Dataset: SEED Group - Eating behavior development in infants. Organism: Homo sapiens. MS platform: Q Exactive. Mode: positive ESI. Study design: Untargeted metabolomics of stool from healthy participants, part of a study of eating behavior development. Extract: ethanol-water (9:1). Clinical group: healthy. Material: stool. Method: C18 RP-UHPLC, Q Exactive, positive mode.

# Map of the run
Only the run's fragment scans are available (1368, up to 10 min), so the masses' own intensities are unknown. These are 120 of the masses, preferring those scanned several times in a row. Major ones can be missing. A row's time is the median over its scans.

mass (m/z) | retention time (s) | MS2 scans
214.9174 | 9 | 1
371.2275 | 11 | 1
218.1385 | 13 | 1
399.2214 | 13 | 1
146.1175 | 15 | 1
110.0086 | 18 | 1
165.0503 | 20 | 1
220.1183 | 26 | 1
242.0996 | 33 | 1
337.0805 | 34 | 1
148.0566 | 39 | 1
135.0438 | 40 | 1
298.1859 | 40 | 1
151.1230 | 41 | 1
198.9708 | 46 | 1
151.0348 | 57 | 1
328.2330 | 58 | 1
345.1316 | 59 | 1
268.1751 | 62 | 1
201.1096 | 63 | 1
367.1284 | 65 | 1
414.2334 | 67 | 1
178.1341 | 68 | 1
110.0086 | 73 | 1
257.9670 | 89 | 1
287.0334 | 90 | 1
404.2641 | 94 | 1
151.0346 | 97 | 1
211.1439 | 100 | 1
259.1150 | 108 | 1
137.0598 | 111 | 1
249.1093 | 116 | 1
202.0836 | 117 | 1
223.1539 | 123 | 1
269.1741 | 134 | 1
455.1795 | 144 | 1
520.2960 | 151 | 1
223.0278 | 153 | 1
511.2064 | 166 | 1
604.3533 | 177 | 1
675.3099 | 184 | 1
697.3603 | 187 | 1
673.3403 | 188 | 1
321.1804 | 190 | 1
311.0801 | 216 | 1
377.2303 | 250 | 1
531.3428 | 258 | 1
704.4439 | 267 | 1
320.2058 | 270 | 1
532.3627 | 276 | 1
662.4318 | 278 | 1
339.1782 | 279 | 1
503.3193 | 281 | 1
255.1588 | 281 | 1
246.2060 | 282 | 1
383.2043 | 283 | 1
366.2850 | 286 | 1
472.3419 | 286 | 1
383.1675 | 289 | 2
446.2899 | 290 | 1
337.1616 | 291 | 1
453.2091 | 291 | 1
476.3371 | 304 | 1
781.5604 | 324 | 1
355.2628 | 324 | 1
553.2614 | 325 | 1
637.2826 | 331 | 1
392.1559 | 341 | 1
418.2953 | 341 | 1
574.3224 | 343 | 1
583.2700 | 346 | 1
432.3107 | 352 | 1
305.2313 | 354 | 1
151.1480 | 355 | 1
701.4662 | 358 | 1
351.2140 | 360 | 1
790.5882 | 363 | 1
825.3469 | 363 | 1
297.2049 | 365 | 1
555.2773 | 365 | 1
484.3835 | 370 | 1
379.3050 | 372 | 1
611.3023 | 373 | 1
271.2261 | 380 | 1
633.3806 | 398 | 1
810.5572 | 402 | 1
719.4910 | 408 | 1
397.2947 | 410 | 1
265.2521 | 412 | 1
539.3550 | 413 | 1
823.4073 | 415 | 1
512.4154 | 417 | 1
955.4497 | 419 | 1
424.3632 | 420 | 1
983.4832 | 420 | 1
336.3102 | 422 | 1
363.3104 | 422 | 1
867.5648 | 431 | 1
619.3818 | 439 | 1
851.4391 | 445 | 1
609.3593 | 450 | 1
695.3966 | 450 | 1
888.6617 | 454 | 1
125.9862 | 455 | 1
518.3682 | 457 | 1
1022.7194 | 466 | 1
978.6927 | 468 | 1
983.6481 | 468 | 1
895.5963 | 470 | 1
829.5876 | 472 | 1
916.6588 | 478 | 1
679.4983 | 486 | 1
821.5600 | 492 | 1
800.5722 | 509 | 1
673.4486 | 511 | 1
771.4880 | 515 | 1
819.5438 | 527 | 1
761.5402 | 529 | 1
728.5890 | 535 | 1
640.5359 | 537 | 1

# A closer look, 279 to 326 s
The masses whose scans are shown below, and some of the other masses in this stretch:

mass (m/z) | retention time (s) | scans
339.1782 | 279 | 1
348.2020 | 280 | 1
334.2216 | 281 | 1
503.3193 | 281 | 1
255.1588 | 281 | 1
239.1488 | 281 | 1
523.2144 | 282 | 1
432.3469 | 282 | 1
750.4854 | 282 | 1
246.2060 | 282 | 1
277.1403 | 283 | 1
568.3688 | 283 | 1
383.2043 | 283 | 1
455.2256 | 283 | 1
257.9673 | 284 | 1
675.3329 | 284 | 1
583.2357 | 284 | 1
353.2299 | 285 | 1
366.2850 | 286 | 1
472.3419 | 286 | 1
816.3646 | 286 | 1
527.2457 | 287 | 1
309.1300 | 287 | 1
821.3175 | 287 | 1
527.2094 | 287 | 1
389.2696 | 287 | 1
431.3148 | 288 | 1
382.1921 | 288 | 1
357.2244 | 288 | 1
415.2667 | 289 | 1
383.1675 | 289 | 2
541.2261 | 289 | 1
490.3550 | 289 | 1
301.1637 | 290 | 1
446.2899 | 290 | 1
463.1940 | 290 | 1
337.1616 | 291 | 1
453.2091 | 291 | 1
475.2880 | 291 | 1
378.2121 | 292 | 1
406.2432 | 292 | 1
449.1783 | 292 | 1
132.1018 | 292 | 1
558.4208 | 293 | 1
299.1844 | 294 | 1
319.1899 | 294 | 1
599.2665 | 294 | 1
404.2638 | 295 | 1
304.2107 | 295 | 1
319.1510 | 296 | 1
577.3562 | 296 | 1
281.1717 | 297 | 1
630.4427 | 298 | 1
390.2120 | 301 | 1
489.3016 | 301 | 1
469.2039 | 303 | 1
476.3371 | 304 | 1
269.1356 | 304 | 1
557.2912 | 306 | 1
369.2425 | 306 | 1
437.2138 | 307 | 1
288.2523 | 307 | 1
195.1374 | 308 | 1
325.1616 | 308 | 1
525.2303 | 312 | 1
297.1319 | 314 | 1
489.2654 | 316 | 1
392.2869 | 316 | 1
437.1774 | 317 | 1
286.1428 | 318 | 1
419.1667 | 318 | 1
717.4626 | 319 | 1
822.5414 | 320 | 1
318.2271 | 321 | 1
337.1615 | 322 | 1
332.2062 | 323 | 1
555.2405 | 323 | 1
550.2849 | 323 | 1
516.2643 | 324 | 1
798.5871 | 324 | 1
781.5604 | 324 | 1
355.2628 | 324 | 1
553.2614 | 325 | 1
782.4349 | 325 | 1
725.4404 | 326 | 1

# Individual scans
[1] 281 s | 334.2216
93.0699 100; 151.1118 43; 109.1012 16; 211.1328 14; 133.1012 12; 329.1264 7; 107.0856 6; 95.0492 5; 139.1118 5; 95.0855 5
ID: Likely formula C16H28O6 ([M+NH4]+, ion C16H32NO6+). Estimated probability 0.78.

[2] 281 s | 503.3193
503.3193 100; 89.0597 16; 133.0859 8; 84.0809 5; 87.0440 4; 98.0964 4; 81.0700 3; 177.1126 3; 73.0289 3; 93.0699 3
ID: By mass alone: 98.0964 C6H12N+, 89.0597 C4H9O2+, 87.0440 C4H7O2+, 84.0809 C5H10N+, 81.0700 C6H9+.

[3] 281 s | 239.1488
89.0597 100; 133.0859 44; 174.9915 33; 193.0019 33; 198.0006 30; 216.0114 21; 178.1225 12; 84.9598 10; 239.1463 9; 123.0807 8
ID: Likely formula C10H22O6 ([M+H]+, ion C10H23O6+). Estimated probability 0.88.
Chance of each structure for C10H22O6 [M+H]+:
pentaethylene glycol, OCCOCCOCCOCCOCCO: 0.43
not listed: 0.57

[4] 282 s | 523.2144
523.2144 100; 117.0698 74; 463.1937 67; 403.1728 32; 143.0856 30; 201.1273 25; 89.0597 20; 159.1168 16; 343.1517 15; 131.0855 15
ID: Ranked ion formulas (unconfirmed): C21H35N2O13+, score 0.39. Precursor loses C2H4O2 to 463.1937, C6H12O6 to 343.1517. By mass alone: 159.1168 C12H15+, 143.0856 C11H11+, 131.0855 C10H11+, 117.0698 C9H9+, 89.0597 C4H9O2+.

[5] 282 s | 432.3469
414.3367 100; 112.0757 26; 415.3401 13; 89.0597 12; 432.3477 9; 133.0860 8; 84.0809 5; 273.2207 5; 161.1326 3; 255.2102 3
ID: [M+H]+ of C27H45NO3; a weak lead is CC1CNC2C(C)C3C(CC4C5CCC6CC(O)CCC6(C)C5CCC43C)OC2(O)C1 or something close to it. Estimated probability 0.51. Class: Steroids and steroid derivatives.
Chance of each structure for C27H45NO3 [M+H]+:
CC1CNC2C(C)C3C(CC4C5CCC6CC(O)CCC6(C)C5CCC43C)OC2(O)C1: 0.35
CC1CNC2(CC1O)OC1CC3C4CCC5CC(O)CCC5(C)C4CCC3(C)C1C2C: 0.06
Peimine, CC1CCC2N(C1)CC1C3CC4C(CC(O)C5CC(O)CCC54C)C3CCC1C2(C)O: 0.03
not listed: 0.56

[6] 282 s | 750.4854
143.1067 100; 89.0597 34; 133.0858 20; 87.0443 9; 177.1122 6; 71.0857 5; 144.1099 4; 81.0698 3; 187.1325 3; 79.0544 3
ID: Likely formula C34H68O16 ([M+NH4]+, ion C34H72NO16+). Estimated probability 0.88.
Chance of each structure for C34H68O16 [M+NH4]+:
CCCCCC(=O)OCCOCCOCCOCCOCCOCCOCCOCCOCCOCCOCCOCCOCCOCCO (in silico): 0.20
not listed: 0.80

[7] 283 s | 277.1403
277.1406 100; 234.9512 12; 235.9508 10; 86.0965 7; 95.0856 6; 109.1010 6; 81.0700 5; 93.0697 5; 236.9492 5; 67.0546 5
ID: By mass alone: 109.1010 C8H13+, 95.0856 C7H11+, 93.0697 C7H9+, 86.0965 C5H12N+, 81.0700 C6H9+.

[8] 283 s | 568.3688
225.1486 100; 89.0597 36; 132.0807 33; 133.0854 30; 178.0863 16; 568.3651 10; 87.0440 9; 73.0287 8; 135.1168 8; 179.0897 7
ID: Assigned ions: 225.1486 C13H21O3+, 178.0863 C10H12NO2+, 89.0597 C4H9O2+, 87.0440 C4H7O2+. Composition C27H54NO11+; not identified further. Estimated probability 0.92.

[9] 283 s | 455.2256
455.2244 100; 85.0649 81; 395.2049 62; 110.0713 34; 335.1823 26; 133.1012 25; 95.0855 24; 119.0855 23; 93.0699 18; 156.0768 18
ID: Likely formula C21H36O9 ([M+Na]+, ion C21H36NaO9+). Estimated probability 0.77.

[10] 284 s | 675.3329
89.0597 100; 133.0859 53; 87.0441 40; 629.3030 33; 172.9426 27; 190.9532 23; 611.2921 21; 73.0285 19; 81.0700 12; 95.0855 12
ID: By mass alone: 95.0855 C7H11+, 89.0597 C4H9O2+, 87.0441 C4H7O2+, 81.0700 C6H9+, 73.0285 C3H5O2+.

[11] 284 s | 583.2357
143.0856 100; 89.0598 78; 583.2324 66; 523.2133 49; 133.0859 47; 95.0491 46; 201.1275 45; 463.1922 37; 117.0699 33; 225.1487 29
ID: Ranked ion formulas (unconfirmed): C32H39O8S+, score 0.61; C26H40NaO13+, score 0.09. Top candidate: [M+H]+ of C32H38O8S. Assuming C32H39O8S+: assigned ions: 523.2133 C30H35O6S+, 201.1275 C14H17O+, 143.0856 C11H11+, 95.0491 C6H7O+. Precursor loses C2H4O2 to 523.2133.

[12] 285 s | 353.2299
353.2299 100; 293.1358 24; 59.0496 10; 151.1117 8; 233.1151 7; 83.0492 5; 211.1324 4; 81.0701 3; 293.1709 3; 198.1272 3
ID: Likely formula C18H34O5 ([M+Na]+, ion C18H34NaO5+).

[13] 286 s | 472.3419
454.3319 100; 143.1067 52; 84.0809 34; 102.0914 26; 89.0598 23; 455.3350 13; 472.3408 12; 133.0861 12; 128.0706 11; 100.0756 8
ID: Best ion formula, uncertain: C29H46NO4+. This scan alone may not settle the call. Estimated probability 0.80.

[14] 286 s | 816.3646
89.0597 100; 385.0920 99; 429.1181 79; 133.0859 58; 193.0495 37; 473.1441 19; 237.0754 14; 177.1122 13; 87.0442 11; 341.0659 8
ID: Fragments: 429.1181 C22H21O9+, 385.0920 C20H17O8+, 89.0597 C4H9O2+. Likely formula C38H54O18 ([M+NH4]+, ion C38H58NO18+). Estimated probability 0.78.

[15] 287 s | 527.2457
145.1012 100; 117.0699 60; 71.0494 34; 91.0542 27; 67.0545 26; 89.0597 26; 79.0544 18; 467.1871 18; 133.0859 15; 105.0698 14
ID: Ranked ion formulas (unconfirmed): C24H40NaO11+, score 0.35. By mass alone: 145.1012 C11H13+, 117.0699 C9H9+, 91.0542 C7H7+, 71.0494 C4H7O+, 67.0545 C5H7+.

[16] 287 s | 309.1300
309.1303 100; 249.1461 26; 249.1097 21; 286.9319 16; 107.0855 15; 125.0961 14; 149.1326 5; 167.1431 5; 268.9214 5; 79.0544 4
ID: Likely formula C14H22O6 ([M+Na]+, ion C14H22NaO6+). This scan alone may not settle the call. Estimated probability 0.72.

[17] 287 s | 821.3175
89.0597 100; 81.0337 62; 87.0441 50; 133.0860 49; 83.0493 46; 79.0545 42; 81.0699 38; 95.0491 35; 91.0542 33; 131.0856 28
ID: Appears at about the same time as scan 14, and the two masses fit one molecule, C38H54O18, as [M+NH4]+ there and [M+Na]+ here. So this ion is probably C38H54NaO18+.

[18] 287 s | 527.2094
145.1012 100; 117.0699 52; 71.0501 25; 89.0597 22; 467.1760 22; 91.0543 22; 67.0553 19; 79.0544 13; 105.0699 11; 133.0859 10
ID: Ranked ion formulas (unconfirmed): C20H35N2O14+, score 0.11. By mass alone: 145.1012 C11H13+, 117.0699 C9H9+, 91.0543 C7H7+, 89.0597 C4H9O2+, 79.0544 C6H7+.

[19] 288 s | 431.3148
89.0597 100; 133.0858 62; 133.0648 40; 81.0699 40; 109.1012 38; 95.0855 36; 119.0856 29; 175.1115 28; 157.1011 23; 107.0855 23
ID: By mass alone: 119.0856 C9H11+, 109.1012 C8H13+, 95.0855 C7H11+, 89.0597 C4H9O2+, 81.0699 C6H9+.

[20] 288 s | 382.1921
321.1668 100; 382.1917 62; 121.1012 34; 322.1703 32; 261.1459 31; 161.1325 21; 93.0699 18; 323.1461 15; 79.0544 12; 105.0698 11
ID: Likely formula C18H30O7 ([M+Na]+, ion C18H30NaO7+). The selected precursor is its M+1 isotope peak. Estimated probability 0.84.

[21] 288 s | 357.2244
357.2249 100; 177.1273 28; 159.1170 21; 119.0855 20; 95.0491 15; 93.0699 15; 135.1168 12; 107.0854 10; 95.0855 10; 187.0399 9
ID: By mass alone: 159.1170 C12H15+, 135.1168 C10H15+, 119.0855 C9H11+, 95.0491 C6H7O+, 93.0699 C7H9+.

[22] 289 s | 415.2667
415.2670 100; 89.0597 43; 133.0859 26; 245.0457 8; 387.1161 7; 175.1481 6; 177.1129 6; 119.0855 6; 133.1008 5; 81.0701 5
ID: Ranked ion formulas (unconfirmed): C22H39O7+, score 0.09. By mass alone: 119.0855 C9H11+, 89.0597 C4H9O2+, 81.0701 C6H9+.

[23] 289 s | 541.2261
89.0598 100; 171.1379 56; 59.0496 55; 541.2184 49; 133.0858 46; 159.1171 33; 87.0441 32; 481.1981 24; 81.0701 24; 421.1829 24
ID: By mass alone: 159.1171 C12H15+, 89.0598 C4H9O2+, 87.0441 C4H7O2+, 81.0701 C6H9+, 59.0496 C3H7O+.

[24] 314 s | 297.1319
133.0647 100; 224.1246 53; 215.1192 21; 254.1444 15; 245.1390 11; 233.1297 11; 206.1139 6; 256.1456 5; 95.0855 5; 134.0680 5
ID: Best ion formula, uncertain: C15H21O6+. This scan alone may not settle the call.

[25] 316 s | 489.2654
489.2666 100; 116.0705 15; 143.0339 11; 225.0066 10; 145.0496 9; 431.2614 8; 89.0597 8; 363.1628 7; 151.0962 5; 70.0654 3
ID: By mass alone: 116.0705 C5H10NO2+, 89.0597 C4H9O2+, 70.0654 C4H8N+.

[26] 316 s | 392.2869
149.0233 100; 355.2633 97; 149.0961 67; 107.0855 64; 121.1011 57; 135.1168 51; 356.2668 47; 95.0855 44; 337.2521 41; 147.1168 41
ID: Likely 12-Ketolithocholic acid, CC(CCC(=O)O)C1CCC2C3CCC4CC(O)CCC4(C)C3CC(=O)C12C or a close isomer (C24H38O4, [M+H]+). Estimated probability 0.78. Class: Steroids and steroid derivatives. The selected precursor is its M+1 isotope peak.

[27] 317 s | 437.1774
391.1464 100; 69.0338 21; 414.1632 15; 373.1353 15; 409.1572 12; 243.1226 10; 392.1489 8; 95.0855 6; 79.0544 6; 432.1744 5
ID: By mass alone: 95.0855 C7H11+, 79.0544 C6H7+, 69.0338 C4H5O+.

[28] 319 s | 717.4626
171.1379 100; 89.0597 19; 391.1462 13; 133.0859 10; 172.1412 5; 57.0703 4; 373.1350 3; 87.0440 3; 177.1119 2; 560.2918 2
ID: Fragment formulas: 171.1379 C10H19O2+, 89.0597 C4H9O2+. [M+H]+ of C34H68O15, probably CCCCCCCC(=O)OCCOCCOCCOCCOCCOCCOCCOCCOCCOCCOCCOCCOCCO. Estimated probability 0.73. Class: Fatty Acyls.
Chance of each structure for C34H68O15 [M+H]+:
CCCCCCCC(=O)OCCOCCOCCOCCOCCOCCOCCOCCOCCOCCOCCOCCOCCO: 0.73
not listed: 0.27

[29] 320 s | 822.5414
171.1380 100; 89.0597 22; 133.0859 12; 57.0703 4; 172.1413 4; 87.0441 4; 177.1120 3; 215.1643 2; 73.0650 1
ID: Assigned ions: 171.1380 C10H19O2+, 89.0597 C4H9O2+, 57.0703 C4H9+. [M+NH4]+ of C38H76O17, probably CCCCCCCC(=O)OCCOCCOCCOCCOCCOCCOCCOCCOCCOCCOCCOCCOCCOCCOCCO. Estimated probability 0.73. Class: Fatty Acyls.
Chance of each structure for C38H76O17 [M+NH4]+:
CCCCCCCC(=O)OCCOCCOCCOCCOCCOCCOCCOCCOCCOCCOCCOCCOCCOCCOCCO: 0.73
CCCCC(CC)C(=O)OCCOCCOCCOCCOCCOCCOCCOCCOCCOCCOCCOCCOCCOCCOCCO: 0.04
not listed: 0.23

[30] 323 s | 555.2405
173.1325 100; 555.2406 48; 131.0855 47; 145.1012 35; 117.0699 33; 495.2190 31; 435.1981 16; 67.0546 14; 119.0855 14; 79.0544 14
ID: Likely formula C25H40O12 ([M+Na]+, ion C25H40NaO12+). Another ion of the same compound would help confirm this. Estimated probability 0.73.

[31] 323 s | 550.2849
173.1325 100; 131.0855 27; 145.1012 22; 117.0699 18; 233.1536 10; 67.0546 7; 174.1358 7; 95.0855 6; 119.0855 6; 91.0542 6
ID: Appears at about the same time as scan 30, and the two masses fit one molecule, C25H40O12, as [M+Na]+ there and [M+NH4]+ here. So this ion is probably C25H44NO12+.

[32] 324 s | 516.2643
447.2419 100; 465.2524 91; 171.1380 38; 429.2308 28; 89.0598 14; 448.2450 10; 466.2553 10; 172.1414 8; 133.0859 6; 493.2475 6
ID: By mass alone: 171.1380 C10H19O2+, 89.0598 C4H9O2+.

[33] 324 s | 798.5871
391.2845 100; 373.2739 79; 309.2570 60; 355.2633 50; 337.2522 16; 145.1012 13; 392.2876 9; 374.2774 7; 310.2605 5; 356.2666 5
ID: Likely 12-Ketolithocholic acid, CC(CCC(=O)O)C1CCC2C3CCC4CC(O)CCC4(C)C3CC(=O)C12C or a close isomer (C24H38O4, [2M+NH4]+). Estimated probability 0.78. Class: Steroids and steroid derivatives. Another ion of the same compound would help confirm this.

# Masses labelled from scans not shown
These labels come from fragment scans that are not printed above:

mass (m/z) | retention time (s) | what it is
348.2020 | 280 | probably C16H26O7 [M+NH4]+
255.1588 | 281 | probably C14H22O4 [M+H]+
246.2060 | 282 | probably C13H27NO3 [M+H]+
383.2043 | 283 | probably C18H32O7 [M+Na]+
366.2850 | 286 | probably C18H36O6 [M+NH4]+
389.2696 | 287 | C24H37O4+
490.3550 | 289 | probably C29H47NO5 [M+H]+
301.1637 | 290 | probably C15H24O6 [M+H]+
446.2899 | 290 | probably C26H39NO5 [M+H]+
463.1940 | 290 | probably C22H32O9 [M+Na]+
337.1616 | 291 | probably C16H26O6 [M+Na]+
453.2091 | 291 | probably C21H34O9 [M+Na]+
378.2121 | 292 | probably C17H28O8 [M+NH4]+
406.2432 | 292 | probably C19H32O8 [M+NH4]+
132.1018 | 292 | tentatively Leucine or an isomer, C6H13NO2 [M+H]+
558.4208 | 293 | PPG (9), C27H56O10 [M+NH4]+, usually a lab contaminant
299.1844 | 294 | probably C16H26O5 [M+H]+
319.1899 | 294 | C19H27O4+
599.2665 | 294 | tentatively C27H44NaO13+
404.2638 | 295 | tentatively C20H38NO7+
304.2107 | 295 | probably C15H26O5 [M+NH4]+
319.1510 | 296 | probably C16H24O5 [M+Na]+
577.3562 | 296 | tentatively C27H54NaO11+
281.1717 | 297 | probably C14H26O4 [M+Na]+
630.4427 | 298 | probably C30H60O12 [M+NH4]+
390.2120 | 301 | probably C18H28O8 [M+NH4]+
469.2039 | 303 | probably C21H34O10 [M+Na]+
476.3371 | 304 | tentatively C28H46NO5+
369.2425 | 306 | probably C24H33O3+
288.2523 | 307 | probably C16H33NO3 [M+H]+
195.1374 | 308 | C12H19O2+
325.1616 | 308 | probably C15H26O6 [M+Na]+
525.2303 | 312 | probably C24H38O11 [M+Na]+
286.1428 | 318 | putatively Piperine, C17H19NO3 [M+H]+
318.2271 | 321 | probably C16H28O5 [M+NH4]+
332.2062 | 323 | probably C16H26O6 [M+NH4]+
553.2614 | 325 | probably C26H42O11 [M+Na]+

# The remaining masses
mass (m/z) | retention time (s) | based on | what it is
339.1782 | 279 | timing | probably [M+Na]+ of the molecule that gives 334.2216 (C16H28O6)
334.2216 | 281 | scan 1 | probably C16H28O6 [M+NH4]+
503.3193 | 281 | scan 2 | unknown
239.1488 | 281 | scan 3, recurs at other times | probably C10H22O6 [M+H]+ (perhaps background, or a peak's tail)
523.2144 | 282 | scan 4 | unknown
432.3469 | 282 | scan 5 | tentatively CC1CNC2C(C)C3C(CC4C5CCC6CC(O)CCC6(C)C5CCC43C)OC2(O)C1 or an isomer, C27H45NO3 [M+H]+
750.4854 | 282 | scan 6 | probably C34H68O16 [M+NH4]+
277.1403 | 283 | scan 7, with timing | probably [M+Na]+ of the molecule that gives 255.1588 (C14H22O4)
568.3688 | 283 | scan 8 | C27H54NO11+
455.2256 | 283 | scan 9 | probably C21H36O9 [M+Na]+
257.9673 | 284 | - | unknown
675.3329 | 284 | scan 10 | unknown
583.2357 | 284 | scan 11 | unknown
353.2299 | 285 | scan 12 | probably C18H34O5 [M+Na]+
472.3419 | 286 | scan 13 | tentatively C29H46NO4+
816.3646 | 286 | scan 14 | probably C38H54O18 [M+NH4]+
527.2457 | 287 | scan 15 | unknown
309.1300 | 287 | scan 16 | probably C14H22O6 [M+Na]+
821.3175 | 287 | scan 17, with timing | probably [M+Na]+ of the molecule that gives 816.3646 (C38H54O18)
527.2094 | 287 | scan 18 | unknown
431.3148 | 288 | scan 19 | unknown
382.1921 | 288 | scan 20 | perhaps an isotope peak of C18H30NaO7+
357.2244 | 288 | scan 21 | unknown
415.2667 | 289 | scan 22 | unknown
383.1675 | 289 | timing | probably [M+Na]+ of the molecule that gives 378.2121 (C17H28O8)
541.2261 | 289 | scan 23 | unknown
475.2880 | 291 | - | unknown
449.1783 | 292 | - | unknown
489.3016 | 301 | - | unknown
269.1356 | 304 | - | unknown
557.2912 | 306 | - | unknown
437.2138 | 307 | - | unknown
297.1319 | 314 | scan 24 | tentatively C15H21O6+
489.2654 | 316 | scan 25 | unknown
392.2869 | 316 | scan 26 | perhaps an isotope peak of C24H39O4+
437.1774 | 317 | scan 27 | unknown
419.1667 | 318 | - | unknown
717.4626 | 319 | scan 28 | likely CCCCCCCC(=O)OCCOCCOCCOCCOCCOCCOCCOCCOCCOCCOCCOCCOCCO, C34H68O15 [M+H]+, usually a lab contaminant
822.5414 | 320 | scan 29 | likely CCCCCCCC(=O)OCCOCCOCCOCCOCCOCCOCCOCCOCCOCCOCCOCCOCCOCCOCCO, C38H76O17 [M+NH4]+, usually a lab contaminant
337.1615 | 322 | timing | probably [M+Na]+ of the molecule that gives 332.2062 (C16H26O6)
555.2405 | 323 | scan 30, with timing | probably [M+Na]+ of the molecule that gives 550.2849 (C25H40O12)
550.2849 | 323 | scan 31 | probably C25H40O12 [M+NH4]+
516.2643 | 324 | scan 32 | unknown
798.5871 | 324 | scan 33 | likely 12-Ketolithocholic acid or an isomer, C24H38O4 [2M+NH4]+
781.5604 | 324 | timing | probably [2M+H]+ of the molecule that gives 798.5871 (likely 12-Ketolithocholic acid or an isomer)
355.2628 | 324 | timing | probably [M+H-2H2O]+ of the molecule that gives 798.5871 (likely 12-Ketolithocholic acid or an isomer)
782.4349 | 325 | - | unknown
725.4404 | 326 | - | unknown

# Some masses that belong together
- At 281 s, 2 masses probably come from one molecule, C16H28O6: 334.2216 [M+NH4]+ and 339.1782 [M+Na]+.
- At 281 s, 2 masses probably come from one molecule, C14H22O4: 255.1588 [M+H]+ and 277.1403 [M+Na]+.
- At 286 s, 2 masses probably come from one molecule, C38H54O18: 816.3646 [M+NH4]+ and 821.3175 [M+Na]+.
- At 292 s, 2 masses probably come from one molecule, C17H28O8: 378.2121 [M+NH4]+ and 383.1675 [M+Na]+.
- At 323 s, 2 masses probably come from one molecule, C16H26O6: 332.2062 [M+NH4]+ and 337.1615 [M+Na]+.
- At 323 s, 2 masses probably come from one molecule, C25H40O12: 550.2849 [M+NH4]+ and 555.2405 [M+Na]+.
- At 324 s, 3 masses probably come from one molecule, likely 12-Ketolithocholic acid or an isomer (C24H38O4): 798.5871 [2M+NH4]+, 355.2628 [M+H-2H2O]+ and 781.5604 [2M+H]+.